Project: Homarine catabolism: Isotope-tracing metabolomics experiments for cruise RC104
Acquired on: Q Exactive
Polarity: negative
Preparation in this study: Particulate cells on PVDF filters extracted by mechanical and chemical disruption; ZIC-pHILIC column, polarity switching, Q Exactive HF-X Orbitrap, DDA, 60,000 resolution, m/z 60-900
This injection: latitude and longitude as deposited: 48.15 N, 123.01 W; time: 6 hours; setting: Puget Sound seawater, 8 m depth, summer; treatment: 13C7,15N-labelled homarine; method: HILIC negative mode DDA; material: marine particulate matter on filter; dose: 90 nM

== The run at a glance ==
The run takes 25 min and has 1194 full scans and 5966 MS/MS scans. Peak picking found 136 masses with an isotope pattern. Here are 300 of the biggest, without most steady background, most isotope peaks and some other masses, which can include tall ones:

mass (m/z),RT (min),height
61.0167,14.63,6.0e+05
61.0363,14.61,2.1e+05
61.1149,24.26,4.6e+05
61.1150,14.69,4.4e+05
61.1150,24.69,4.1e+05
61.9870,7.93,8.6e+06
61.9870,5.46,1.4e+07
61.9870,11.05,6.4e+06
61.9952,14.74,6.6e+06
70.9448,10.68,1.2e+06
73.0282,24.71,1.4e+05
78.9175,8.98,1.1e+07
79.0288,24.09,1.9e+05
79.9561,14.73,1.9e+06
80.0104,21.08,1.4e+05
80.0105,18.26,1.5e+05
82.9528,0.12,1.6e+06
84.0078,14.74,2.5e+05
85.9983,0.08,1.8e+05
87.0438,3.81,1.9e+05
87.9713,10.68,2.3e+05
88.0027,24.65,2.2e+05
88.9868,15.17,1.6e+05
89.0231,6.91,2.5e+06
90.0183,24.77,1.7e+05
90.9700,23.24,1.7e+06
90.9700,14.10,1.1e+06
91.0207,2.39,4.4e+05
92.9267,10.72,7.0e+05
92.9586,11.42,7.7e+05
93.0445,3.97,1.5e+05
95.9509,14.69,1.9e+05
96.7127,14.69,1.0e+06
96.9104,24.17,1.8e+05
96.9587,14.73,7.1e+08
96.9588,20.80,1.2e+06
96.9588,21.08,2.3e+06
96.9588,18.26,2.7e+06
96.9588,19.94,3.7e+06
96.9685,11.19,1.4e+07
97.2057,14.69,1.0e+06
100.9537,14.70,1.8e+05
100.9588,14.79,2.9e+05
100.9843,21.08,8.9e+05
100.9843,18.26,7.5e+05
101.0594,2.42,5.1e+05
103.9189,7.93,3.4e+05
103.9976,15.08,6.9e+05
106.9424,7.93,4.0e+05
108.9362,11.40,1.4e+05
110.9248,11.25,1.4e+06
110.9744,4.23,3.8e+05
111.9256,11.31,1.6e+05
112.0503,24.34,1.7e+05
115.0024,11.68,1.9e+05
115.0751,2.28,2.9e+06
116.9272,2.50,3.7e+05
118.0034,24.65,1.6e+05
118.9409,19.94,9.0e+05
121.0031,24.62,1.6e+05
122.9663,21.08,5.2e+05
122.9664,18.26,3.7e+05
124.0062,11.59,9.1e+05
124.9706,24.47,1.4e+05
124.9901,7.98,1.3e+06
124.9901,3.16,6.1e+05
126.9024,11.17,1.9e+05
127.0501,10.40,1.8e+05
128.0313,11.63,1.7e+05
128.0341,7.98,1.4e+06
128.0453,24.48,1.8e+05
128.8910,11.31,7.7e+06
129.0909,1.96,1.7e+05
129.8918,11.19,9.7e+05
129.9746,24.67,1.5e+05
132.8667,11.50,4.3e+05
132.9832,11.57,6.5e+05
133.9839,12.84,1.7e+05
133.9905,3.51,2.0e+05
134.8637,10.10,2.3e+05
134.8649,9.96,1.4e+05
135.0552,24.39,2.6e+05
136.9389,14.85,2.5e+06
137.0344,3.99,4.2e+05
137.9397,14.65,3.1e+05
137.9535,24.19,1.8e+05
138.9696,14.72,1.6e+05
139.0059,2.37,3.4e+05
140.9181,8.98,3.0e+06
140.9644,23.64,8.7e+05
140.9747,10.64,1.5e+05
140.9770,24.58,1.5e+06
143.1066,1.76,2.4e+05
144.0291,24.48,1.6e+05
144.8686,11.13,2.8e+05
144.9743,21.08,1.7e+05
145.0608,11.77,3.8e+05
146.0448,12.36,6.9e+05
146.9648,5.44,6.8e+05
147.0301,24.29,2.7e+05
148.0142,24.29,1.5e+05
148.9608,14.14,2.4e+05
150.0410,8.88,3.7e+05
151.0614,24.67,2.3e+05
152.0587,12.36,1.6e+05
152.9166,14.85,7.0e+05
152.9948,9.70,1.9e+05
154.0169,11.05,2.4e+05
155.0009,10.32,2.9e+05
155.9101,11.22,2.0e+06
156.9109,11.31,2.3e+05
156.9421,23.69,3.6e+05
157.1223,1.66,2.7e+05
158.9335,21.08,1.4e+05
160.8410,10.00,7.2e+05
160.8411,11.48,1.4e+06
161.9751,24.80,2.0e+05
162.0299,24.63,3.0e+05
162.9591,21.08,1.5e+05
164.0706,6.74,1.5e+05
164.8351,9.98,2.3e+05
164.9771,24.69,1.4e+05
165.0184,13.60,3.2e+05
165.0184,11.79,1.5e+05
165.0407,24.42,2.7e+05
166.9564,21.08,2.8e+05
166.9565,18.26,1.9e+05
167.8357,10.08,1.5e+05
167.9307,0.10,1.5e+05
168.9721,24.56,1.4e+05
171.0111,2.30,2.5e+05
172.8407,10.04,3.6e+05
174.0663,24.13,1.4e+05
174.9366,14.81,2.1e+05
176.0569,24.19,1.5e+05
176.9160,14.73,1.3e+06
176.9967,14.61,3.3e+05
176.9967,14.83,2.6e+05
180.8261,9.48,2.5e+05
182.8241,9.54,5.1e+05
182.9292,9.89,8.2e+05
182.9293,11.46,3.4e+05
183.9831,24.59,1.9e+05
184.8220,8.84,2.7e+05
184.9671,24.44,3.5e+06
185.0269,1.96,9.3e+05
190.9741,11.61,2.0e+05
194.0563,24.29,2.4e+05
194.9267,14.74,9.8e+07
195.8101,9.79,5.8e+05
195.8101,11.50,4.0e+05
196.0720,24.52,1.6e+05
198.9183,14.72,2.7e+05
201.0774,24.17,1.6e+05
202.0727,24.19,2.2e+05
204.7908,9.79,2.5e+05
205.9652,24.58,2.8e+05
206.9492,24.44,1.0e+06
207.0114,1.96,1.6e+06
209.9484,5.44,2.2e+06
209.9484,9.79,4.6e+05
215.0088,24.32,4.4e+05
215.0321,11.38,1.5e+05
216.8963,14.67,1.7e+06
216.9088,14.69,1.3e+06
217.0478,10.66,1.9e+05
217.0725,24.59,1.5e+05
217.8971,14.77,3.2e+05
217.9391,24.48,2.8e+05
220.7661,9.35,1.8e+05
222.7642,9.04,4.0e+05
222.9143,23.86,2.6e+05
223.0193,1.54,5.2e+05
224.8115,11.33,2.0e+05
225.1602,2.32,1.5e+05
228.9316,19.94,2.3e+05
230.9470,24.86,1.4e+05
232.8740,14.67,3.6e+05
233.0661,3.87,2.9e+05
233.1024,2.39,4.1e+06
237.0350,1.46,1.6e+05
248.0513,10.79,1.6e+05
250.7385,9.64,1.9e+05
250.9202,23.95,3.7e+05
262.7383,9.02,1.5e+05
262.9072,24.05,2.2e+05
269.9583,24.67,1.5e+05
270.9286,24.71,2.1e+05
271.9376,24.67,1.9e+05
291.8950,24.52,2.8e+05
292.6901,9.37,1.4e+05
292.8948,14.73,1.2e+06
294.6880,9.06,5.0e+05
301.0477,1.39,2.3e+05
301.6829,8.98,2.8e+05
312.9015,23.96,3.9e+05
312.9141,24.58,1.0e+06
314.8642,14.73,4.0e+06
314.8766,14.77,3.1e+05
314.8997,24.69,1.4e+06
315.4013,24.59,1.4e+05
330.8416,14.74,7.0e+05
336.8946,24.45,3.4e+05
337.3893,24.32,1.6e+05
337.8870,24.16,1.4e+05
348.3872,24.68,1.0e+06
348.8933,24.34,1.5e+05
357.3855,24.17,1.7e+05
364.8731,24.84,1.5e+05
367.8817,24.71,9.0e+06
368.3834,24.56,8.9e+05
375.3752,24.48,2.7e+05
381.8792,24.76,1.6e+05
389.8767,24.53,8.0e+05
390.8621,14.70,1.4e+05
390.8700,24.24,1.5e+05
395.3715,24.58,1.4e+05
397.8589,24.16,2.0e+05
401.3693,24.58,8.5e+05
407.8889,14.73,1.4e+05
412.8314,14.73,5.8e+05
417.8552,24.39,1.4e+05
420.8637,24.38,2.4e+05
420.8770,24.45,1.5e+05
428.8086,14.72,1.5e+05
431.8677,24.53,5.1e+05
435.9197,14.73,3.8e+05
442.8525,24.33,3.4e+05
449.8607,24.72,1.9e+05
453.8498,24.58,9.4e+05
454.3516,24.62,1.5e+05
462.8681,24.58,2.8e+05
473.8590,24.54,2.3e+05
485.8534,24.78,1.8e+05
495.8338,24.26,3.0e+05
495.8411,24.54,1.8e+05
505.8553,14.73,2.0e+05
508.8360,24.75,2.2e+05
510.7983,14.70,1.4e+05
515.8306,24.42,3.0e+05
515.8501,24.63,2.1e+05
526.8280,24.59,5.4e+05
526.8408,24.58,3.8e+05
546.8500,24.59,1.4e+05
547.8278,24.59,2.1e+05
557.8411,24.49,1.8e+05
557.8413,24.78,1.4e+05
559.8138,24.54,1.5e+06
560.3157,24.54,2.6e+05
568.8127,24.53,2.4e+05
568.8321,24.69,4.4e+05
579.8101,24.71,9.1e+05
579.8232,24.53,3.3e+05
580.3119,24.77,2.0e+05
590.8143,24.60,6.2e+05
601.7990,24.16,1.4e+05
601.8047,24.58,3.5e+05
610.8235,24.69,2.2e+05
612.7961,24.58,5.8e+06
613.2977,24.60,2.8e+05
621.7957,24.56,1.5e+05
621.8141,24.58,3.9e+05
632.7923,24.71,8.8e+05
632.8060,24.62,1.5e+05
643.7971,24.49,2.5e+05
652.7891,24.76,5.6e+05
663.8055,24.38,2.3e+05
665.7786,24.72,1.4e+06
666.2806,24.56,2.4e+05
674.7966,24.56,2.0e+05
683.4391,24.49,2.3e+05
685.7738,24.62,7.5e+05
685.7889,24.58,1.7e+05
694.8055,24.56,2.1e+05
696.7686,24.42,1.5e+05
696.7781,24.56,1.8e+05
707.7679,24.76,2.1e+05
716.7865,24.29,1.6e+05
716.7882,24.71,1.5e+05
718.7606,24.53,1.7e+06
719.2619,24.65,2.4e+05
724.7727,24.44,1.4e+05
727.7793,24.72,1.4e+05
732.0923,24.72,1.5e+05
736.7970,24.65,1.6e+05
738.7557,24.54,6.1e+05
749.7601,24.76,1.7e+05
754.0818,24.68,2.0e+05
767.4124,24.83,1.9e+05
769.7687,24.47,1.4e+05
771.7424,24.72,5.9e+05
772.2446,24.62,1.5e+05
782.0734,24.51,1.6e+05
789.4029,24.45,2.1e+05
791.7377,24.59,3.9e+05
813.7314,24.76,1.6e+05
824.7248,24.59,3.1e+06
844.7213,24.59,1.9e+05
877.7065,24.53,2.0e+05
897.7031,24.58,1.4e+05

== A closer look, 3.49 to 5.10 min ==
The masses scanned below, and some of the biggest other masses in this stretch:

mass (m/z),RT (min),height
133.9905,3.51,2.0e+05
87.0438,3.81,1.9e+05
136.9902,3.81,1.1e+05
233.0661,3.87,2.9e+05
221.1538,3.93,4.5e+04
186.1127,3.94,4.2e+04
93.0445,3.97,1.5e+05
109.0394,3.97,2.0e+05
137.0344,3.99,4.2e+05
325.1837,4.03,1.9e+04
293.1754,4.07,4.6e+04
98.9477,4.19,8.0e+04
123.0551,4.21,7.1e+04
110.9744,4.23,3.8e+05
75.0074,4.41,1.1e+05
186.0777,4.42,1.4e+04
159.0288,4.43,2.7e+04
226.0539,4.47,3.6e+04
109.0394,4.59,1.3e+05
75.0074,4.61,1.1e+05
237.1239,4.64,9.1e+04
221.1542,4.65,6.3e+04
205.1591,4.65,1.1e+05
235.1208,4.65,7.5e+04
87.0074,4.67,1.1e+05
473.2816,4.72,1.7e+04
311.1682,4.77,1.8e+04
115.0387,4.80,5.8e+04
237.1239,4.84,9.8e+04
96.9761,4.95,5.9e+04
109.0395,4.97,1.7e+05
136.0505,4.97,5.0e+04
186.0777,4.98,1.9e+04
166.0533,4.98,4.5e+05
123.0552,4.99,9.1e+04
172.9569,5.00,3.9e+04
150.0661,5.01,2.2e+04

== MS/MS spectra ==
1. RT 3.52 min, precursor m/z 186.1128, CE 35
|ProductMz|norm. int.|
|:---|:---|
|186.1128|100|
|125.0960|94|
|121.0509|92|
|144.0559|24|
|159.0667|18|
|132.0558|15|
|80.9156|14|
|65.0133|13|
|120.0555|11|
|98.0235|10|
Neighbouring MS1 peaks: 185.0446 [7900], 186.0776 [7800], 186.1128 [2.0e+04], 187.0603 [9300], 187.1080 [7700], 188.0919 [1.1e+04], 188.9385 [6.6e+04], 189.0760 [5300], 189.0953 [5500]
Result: Ion C9H16NO3-, likely [M-H]- of C9H17NO3; structure open.

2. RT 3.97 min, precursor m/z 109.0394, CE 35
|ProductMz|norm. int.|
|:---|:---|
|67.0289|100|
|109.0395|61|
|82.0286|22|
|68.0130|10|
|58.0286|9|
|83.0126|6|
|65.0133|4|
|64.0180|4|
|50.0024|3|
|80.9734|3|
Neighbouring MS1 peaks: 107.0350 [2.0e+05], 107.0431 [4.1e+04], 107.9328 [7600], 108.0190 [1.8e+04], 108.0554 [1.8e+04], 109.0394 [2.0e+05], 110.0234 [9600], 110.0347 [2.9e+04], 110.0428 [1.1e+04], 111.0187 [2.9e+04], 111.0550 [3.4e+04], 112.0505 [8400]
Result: Neutral losses: HCN to 82.0286, C2H2O to 67.0289. Formula: undetermined. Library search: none.

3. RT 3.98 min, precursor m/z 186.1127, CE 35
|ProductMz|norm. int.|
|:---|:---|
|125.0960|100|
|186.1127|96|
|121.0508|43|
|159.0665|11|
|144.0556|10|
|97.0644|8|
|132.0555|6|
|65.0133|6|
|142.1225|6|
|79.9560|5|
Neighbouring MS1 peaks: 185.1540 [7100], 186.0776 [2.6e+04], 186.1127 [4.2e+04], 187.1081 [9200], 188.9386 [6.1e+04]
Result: Ion C9H16NO3-, likely [M-H]- of C9H17NO3; structure open.

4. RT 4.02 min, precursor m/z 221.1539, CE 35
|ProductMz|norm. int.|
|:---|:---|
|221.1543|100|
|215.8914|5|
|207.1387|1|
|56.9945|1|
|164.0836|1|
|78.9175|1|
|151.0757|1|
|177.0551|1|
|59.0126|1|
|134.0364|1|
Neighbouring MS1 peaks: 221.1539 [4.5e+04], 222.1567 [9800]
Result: The ion is C14H21O2-. This scan alone may not settle the call.

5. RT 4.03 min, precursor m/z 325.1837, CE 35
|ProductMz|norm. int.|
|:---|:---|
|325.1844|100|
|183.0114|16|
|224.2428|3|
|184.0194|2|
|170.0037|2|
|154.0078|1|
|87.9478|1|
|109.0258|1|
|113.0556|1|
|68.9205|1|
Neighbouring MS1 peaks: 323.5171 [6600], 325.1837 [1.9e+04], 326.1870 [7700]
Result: The ion is C18H29O3S-. This scan alone may not settle the call.

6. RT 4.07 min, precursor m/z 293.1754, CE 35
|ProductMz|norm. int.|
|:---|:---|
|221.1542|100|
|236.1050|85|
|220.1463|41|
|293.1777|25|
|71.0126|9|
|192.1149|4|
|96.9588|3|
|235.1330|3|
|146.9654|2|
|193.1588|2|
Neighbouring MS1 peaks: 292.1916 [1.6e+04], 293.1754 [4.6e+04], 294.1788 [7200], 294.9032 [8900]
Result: The ion is C17H25O4-. This scan alone may not settle the call.

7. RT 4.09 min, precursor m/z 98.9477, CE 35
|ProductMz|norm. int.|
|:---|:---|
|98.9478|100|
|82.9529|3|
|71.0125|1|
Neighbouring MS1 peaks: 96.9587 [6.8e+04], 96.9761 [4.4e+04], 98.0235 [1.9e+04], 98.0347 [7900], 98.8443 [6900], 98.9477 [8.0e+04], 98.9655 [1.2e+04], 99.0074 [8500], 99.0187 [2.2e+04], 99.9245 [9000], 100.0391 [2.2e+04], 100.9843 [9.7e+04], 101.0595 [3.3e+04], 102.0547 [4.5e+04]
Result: Reads as inorganic or metal-containing ion. This scan alone may not settle the call. (p = 0.78)

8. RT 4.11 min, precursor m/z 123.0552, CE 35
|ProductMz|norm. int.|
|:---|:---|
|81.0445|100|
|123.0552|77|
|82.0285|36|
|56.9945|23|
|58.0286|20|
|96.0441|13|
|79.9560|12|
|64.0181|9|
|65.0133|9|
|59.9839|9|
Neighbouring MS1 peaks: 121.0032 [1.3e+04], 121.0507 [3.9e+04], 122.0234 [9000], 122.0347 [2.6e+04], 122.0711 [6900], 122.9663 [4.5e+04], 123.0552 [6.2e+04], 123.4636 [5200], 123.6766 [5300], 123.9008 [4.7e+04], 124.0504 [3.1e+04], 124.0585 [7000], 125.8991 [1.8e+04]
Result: Neutral losses: HCN to 96.0441, C2H2O to 81.0445. Formula: undetermined. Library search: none.

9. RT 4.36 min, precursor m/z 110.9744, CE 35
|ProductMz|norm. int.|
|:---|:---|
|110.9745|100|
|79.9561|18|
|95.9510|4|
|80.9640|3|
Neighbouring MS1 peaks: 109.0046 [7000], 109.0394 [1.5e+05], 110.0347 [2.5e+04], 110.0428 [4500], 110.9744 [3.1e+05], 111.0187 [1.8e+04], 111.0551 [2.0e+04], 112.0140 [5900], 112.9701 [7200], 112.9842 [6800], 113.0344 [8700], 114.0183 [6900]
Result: Reads as inorganic or metal-containing ion. (p = 0.80)

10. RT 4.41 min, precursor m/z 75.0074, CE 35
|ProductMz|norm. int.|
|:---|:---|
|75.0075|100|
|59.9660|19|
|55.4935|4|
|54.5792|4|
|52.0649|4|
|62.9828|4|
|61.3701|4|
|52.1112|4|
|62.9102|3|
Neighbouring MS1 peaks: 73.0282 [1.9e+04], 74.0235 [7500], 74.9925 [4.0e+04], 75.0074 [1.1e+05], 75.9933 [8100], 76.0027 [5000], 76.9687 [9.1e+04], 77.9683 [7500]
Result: Reads as inorganic or metal-containing ion. (p = 0.65)

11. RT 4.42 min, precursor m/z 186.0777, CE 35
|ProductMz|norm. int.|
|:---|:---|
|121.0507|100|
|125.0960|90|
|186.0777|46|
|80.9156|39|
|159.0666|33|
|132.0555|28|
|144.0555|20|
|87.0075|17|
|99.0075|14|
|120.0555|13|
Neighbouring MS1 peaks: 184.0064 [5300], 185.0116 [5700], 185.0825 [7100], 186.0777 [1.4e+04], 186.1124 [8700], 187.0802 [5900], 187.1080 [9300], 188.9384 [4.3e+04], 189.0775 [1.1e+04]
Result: Neutral losses: HCN to 159.0666. Small ions: 159.0666 C7H11O4-. Formula: undetermined. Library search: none.

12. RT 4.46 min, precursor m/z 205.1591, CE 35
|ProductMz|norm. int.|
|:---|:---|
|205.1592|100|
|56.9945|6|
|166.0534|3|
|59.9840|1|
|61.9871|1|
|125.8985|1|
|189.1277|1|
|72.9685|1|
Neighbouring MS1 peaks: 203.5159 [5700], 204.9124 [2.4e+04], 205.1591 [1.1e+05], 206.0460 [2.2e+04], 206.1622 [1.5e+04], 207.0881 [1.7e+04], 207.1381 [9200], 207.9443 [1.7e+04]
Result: Ion formula probably C14H21O-. Possibly formed in the source.

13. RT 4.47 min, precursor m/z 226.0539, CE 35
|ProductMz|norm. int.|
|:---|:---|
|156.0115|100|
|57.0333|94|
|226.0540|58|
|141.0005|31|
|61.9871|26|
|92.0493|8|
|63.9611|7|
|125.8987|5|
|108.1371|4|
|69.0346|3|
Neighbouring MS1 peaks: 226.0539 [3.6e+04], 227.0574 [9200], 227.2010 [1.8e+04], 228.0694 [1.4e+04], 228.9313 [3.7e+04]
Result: The ion is C10H12NO3S-.

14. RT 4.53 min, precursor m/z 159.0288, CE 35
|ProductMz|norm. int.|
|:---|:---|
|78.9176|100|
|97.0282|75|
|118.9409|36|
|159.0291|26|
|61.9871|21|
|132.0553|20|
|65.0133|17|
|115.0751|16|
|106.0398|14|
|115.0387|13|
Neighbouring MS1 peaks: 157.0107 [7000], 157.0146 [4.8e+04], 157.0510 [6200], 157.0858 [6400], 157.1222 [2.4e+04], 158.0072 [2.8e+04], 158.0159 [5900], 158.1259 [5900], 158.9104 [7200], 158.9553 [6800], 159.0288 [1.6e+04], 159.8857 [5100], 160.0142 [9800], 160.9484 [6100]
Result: Ion formula probably C6H7O5-. Much of the strong signal is not assigned to this ion.

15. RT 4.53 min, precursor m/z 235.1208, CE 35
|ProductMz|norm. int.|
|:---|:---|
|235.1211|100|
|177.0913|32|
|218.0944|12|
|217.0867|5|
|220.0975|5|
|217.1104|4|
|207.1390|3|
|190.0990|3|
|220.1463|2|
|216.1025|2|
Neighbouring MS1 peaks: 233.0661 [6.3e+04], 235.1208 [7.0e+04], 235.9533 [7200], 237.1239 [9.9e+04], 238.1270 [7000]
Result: Neutral losses: NH3 to 218.0944, H2O to 217.1104. Formula: undetermined. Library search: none.

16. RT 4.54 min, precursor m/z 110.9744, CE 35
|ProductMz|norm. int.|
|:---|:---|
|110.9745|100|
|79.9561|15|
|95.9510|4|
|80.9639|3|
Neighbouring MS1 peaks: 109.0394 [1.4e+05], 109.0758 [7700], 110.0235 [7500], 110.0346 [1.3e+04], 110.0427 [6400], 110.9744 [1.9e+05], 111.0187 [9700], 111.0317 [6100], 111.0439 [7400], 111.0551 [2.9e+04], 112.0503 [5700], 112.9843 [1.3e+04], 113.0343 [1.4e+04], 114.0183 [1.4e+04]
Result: Reads as inorganic or metal-containing ion. (p = 0.80)

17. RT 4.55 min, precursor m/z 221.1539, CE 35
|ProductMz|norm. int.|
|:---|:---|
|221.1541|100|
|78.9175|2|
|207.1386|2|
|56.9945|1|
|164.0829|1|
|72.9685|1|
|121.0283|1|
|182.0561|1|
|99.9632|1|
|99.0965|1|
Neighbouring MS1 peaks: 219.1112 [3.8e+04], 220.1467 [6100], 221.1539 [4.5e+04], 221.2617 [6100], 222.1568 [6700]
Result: Ion formula probably C14H21O2-. This scan alone may not settle the call.

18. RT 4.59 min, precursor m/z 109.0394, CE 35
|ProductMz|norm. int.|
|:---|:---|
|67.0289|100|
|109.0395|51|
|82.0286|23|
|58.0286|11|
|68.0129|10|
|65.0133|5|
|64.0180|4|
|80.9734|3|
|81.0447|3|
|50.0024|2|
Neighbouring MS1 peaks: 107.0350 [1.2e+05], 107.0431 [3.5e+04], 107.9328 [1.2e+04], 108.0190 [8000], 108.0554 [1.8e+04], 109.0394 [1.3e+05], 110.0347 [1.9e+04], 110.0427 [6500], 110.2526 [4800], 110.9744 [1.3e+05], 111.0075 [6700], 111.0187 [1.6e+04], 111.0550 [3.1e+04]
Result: Neutral losses: HCN to 82.0286, C2H2O to 67.0289. Formula: undetermined. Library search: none.

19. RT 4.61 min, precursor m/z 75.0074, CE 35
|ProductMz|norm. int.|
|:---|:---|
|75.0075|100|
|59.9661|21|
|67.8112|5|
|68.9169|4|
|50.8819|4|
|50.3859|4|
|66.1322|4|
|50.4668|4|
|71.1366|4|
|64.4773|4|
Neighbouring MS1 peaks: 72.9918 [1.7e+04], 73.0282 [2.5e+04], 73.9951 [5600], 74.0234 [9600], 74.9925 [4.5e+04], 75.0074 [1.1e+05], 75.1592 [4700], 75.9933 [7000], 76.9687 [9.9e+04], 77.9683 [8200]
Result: Reads as inorganic or metal-containing ion. This scan alone may not settle the call. (p = 0.78)

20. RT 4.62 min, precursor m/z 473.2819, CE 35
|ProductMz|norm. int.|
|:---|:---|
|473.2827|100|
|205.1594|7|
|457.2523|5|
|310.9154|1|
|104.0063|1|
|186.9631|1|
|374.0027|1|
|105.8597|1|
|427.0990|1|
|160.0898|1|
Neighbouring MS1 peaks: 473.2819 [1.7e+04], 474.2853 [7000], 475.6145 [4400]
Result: Ion formula probably C28H42O4P-. This scan alone may not settle the call. (p = 0.77).
Structure candidates for C28H43O4P [M-H]-, most likely first: CC(C)(C)CC(C)(C)c1ccc(OP(=O)(O)Oc2ccc(C(C)(C)CC(C)(C)C)cc2)cc1, p=25%; bis(4-octylphenyl) hydrogen phosphate, CCCCCCCCc1ccc(OP(=O)(O)Oc2ccc(CCCCCCCC)cc2)cc1, p=5%; bis(2,3-dibutylphenyl) hydrogen phosphate, CCCCc1cccc(OP(=O)(O)Oc2cccc(CCCC)c2CCCC)c1CCCC, p=5%; none of these, p=65%
Peak formulas, by exact mass: 205.1594 = C14H21O-; 457.2523 = C27H38O4P- loss of CH4; 473.2827 = C28H42O4P- (precursor)

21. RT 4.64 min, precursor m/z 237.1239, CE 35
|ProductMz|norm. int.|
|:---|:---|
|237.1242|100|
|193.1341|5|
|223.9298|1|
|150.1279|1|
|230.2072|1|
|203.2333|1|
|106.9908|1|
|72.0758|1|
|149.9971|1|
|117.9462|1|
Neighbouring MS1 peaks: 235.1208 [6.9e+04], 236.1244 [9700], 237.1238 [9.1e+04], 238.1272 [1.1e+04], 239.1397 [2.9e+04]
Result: The ion is C12H17N2O3-. This scan alone may not settle the call.

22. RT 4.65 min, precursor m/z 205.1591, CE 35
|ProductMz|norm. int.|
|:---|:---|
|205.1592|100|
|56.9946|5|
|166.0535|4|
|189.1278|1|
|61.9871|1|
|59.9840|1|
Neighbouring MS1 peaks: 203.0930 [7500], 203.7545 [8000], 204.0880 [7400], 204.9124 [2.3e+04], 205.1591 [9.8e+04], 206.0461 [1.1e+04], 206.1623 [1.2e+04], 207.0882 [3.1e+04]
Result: Ion formula probably C14H21O-. This scan alone may not settle the call.

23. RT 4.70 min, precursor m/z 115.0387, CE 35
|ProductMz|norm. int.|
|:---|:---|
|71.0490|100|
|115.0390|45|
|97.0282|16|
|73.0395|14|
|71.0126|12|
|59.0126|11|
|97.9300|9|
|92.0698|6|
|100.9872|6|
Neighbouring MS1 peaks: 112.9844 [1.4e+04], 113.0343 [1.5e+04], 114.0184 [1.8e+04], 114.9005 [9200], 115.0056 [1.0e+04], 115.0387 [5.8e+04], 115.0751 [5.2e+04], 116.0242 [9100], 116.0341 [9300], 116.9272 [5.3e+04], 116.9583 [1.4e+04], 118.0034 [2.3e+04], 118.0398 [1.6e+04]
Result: Neutral losses: CO2 to 71.0490. Formula: undetermined. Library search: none. The spectrum may be mixed.

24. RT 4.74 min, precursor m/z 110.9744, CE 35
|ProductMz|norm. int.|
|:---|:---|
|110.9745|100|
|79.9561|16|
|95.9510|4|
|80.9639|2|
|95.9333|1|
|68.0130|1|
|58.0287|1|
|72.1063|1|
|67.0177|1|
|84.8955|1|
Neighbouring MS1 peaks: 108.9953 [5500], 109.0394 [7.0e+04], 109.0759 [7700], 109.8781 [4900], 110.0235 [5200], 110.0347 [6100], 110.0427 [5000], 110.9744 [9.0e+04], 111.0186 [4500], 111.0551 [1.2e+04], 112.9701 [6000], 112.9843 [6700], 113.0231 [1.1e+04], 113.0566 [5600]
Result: Reads as inorganic or metal-containing ion. (p = 0.80)

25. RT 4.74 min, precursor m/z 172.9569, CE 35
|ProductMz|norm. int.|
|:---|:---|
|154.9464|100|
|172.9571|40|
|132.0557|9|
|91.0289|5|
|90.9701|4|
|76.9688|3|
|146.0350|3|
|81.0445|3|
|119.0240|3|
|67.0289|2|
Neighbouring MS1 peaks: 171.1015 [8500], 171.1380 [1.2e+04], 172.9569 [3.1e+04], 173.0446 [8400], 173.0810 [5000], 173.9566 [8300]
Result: Neutral losses: H2O to 154.9464. Tentative formulas, best first: C7H3Cl2O-, score 0.23. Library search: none.

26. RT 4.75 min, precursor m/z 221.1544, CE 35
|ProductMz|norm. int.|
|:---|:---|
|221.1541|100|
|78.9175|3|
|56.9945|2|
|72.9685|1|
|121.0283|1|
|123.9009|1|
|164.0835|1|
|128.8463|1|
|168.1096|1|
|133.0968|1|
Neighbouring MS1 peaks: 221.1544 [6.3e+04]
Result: Ion formula probably C14H21O2-.

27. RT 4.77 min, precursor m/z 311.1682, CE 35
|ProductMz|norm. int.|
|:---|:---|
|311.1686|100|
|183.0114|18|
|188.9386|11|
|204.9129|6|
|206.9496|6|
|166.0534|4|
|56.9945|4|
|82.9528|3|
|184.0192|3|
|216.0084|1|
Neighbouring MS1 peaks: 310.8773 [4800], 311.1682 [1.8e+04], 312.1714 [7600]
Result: Ion C17H27O3S-, likely [M-H]- of C17H28O3S; structure open.

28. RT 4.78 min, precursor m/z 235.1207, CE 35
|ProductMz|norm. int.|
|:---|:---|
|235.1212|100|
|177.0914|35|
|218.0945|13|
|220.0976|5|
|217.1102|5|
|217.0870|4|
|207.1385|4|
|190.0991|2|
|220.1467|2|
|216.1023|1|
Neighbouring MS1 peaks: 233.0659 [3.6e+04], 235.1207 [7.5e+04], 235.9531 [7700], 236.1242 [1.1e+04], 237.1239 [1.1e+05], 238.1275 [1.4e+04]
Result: Neutral losses: NH3 to 218.0945, H2O to 217.1102. Tentative formulas, best first: C11H15N4O2-, score 0.78. The first would be C11H16N4O2 as [M-H]-. Assuming C11H15N4O2-: assigned product ions: 218.0945 C11H12N3O2-, 217.1102 C11H13N4O-, 190.0991 C10H12N3O-. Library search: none.

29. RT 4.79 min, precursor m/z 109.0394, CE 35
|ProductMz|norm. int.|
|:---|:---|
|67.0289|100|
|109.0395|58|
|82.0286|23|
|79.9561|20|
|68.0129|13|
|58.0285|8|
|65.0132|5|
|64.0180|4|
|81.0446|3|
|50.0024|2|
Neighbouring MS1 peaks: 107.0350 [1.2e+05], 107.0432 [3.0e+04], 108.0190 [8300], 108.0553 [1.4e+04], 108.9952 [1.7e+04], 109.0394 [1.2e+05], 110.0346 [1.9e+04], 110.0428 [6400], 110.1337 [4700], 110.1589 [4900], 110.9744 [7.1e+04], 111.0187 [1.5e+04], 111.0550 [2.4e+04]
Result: Neutral losses: HCN to 82.0286, C2H2O to 67.0289. Formula: undetermined. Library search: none.

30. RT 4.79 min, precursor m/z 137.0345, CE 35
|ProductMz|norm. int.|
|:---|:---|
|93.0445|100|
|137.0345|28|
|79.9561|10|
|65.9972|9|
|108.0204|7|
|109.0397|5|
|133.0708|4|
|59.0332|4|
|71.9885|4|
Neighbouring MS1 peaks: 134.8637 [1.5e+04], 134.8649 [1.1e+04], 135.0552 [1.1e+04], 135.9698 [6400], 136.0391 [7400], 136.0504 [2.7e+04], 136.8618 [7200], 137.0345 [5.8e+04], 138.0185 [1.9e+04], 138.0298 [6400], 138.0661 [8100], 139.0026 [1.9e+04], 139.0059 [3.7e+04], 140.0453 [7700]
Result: Neutral losses: CO2 to 93.0445. Small ions: 108.0204 C4H2N3O-. Formula: undetermined. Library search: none.

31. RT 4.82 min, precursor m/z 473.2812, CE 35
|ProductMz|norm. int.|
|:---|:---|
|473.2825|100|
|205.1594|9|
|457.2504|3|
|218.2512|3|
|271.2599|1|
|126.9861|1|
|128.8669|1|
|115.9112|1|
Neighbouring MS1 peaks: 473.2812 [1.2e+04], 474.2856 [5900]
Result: Ion formula probably C28H42O4P-. This scan alone may not settle the call. (p = 0.72).
Structure candidates for C28H43O4P [M-H]-, most likely first: CC(C)(C)CC(C)(C)c1ccc(OP(=O)(O)Oc2ccc(C(C)(C)CC(C)(C)C)cc2)cc1, p=26%; bis(2,3-dibutylphenyl) hydrogen phosphate, CCCCc1cccc(OP(=O)(O)Oc2cccc(CCCC)c2CCCC)c1CCCC, p=3%; none of these, p=71%
Peak formulas, by exact mass: 205.1594 = C14H21O-; 473.2825 = C28H42O4P- (precursor)

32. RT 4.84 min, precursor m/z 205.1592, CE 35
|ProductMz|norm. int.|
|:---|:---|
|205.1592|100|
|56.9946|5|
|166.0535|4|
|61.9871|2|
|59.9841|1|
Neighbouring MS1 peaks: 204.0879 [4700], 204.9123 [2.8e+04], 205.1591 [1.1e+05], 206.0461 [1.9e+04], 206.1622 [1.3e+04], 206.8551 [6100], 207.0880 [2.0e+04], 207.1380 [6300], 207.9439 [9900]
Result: Ion formula probably C14H21O-.

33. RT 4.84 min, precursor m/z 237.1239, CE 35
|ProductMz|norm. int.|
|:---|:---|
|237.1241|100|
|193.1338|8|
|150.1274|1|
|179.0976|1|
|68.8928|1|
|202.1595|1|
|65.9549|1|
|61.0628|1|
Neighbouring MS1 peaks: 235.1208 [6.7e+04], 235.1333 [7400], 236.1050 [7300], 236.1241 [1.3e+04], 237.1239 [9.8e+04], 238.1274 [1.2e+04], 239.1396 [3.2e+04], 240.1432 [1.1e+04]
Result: The ion is C12H17N2O3-. This scan alone may not settle the call.

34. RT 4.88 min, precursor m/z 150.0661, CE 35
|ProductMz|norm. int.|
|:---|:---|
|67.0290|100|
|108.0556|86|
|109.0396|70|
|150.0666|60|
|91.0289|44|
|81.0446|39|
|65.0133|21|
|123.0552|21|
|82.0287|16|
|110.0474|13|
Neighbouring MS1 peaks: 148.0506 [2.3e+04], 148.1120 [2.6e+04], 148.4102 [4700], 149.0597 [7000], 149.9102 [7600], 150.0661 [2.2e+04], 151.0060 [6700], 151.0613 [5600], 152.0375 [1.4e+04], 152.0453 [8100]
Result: Neutral losses: HCN to 123.0552, C2H2O to 108.0556. Formula: undetermined. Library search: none.

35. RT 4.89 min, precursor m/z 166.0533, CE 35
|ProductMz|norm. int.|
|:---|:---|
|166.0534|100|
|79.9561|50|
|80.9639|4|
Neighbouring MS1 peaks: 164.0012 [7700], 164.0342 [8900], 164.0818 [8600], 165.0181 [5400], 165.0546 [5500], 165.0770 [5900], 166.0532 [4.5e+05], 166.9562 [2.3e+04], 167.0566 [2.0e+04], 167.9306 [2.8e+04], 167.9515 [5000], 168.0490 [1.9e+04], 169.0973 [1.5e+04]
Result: Reads as inorganic or metal-containing ion. This scan alone may not settle the call. (p = 0.78)

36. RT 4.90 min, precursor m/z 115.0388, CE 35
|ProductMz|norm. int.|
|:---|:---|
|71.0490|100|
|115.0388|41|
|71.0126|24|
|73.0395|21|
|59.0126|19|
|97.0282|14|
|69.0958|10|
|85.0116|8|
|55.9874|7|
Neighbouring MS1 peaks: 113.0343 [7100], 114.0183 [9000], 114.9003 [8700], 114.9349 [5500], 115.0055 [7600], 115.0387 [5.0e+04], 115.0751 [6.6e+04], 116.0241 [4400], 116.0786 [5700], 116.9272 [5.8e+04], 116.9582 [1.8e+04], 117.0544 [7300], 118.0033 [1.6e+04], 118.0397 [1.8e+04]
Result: Neutral losses: CO2 to 71.0490. Formula: undetermined. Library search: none. The spectrum may be mixed.

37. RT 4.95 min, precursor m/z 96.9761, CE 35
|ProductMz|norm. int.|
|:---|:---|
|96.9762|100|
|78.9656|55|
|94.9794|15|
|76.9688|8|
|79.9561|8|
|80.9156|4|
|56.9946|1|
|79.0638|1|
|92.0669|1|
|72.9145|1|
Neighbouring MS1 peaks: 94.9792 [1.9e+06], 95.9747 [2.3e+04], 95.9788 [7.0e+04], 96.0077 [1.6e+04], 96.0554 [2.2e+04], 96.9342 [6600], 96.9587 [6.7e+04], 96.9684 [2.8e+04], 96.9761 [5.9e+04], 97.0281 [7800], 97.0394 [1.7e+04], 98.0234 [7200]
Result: Reads as inorganic or metal-containing ion. (p = 0.80) The spectrum may be mixed.

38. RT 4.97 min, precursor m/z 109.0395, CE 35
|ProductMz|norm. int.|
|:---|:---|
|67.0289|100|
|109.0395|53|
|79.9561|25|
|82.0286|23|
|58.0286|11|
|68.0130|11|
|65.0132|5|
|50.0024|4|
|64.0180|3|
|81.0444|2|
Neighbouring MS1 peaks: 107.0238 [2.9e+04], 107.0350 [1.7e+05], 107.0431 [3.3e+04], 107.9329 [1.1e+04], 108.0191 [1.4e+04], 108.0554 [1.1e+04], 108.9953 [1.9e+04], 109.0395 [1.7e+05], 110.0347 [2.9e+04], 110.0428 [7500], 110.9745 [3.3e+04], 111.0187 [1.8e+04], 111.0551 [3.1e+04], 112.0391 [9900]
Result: Neutral losses: HCN to 82.0286, C2H2O to 67.0289. Formula: undetermined. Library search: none.

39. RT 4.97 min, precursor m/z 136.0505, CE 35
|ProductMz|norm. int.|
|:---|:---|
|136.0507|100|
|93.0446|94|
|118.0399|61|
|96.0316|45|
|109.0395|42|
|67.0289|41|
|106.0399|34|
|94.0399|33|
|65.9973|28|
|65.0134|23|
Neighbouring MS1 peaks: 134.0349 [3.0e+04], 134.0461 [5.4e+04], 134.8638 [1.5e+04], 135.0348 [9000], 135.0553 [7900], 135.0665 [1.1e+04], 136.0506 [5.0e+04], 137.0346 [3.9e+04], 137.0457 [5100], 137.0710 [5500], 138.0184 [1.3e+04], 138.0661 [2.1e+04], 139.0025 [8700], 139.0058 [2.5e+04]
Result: Neutral losses: H2O to 118.0399, HCN to 109.0395, CH2O to 106.0399, HNCO to 93.0446. Formula: undetermined. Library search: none.

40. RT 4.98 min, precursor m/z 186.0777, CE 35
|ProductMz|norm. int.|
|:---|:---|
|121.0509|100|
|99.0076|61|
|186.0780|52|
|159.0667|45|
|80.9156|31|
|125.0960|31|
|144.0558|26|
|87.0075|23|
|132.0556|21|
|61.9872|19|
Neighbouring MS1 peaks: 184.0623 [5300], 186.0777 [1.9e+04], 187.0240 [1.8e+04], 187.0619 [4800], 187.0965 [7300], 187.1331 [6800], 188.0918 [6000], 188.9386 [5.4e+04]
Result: Ion formula probably C9H8N5-. The call may need more than this one scan.

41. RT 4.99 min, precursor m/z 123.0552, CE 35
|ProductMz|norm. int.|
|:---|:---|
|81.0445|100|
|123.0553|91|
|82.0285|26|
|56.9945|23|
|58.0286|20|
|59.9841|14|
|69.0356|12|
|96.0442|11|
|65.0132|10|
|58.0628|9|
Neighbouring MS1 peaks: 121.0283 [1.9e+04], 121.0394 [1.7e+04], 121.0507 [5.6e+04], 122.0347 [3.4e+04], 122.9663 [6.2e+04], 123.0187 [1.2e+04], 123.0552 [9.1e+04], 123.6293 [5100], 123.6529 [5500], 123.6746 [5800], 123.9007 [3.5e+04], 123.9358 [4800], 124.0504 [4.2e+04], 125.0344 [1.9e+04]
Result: Neutral losses: HCN to 96.0442, C2H2O to 81.0445. Formula: undetermined. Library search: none.

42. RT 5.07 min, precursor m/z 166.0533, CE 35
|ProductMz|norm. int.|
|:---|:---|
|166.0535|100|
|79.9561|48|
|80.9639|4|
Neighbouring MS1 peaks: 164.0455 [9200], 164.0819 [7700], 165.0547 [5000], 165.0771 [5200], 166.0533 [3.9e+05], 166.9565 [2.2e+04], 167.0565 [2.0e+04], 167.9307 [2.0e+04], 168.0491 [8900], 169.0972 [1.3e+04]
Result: Reads as inorganic or metal-containing ion. This scan alone may not settle the call. (p = 0.78)

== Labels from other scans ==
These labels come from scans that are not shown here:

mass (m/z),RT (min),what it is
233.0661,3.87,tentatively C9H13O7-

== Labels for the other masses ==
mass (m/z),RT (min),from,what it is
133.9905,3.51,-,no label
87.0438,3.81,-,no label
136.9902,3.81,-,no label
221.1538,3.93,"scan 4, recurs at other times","probably C14H21O2- (perhaps background, or a peak's tail)"
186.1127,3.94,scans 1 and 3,probably C9H17NO3 [M-H]-
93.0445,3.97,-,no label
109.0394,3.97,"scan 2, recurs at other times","no label (perhaps background, or a peak's tail)"
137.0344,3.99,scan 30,no label
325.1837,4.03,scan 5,probably C18H29O3S-
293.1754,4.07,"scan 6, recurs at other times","probably C17H25O4- (perhaps background, or a peak's tail)"
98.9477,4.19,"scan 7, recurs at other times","probably an inorganic or metal-containing ion (perhaps background, or a peak's tail)"
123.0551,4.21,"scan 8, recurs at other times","no label (perhaps background, or a peak's tail)"
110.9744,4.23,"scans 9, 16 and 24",probably an inorganic or metal-containing ion
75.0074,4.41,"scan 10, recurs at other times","probably an inorganic or metal-containing ion (perhaps background, or a peak's tail)"
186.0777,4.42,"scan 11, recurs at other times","no label (perhaps background, or a peak's tail)"
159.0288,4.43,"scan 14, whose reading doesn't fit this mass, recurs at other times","no label (perhaps background, or a peak's tail)"
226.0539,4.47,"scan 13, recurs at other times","probably C10H12NO3S- (perhaps background, or a peak's tail)"
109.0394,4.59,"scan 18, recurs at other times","no label (perhaps background, or a peak's tail)"
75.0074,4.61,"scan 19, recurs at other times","probably an inorganic or metal-containing ion (perhaps background, or a peak's tail)"
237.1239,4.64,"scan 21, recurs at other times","probably C12H17N2O3- (perhaps background, or a peak's tail)"
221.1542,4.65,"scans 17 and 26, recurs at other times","tentatively C14H21O2- (perhaps background, or a peak's tail)"
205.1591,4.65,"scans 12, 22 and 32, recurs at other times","tentatively C14H21O- (perhaps background, or a peak's tail)"
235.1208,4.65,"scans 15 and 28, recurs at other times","no label (perhaps background, or a peak's tail)"
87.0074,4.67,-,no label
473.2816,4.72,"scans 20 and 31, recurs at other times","tentatively C28H42O4P- (perhaps background, or a peak's tail)"
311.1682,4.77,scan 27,probably C17H28O3S [M-H]-
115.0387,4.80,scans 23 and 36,no label
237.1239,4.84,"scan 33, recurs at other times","probably C12H17N2O3- (perhaps background, or a peak's tail)"
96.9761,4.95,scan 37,probably an inorganic or metal-containing ion
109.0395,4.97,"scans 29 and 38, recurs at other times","no label (perhaps background, or a peak's tail)"
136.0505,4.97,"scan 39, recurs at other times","no label (perhaps background, or a peak's tail)"
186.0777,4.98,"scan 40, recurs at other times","tentatively C9H8N5- (perhaps background, or a peak's tail)"
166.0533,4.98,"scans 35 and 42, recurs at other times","probably an inorganic or metal-containing ion (perhaps background, or a peak's tail)"
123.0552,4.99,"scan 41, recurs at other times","no label (perhaps background, or a peak's tail)"
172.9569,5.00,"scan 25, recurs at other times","no label (perhaps background, or a peak's tail)"
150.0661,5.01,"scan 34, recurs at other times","no label (perhaps background, or a peak's tail)"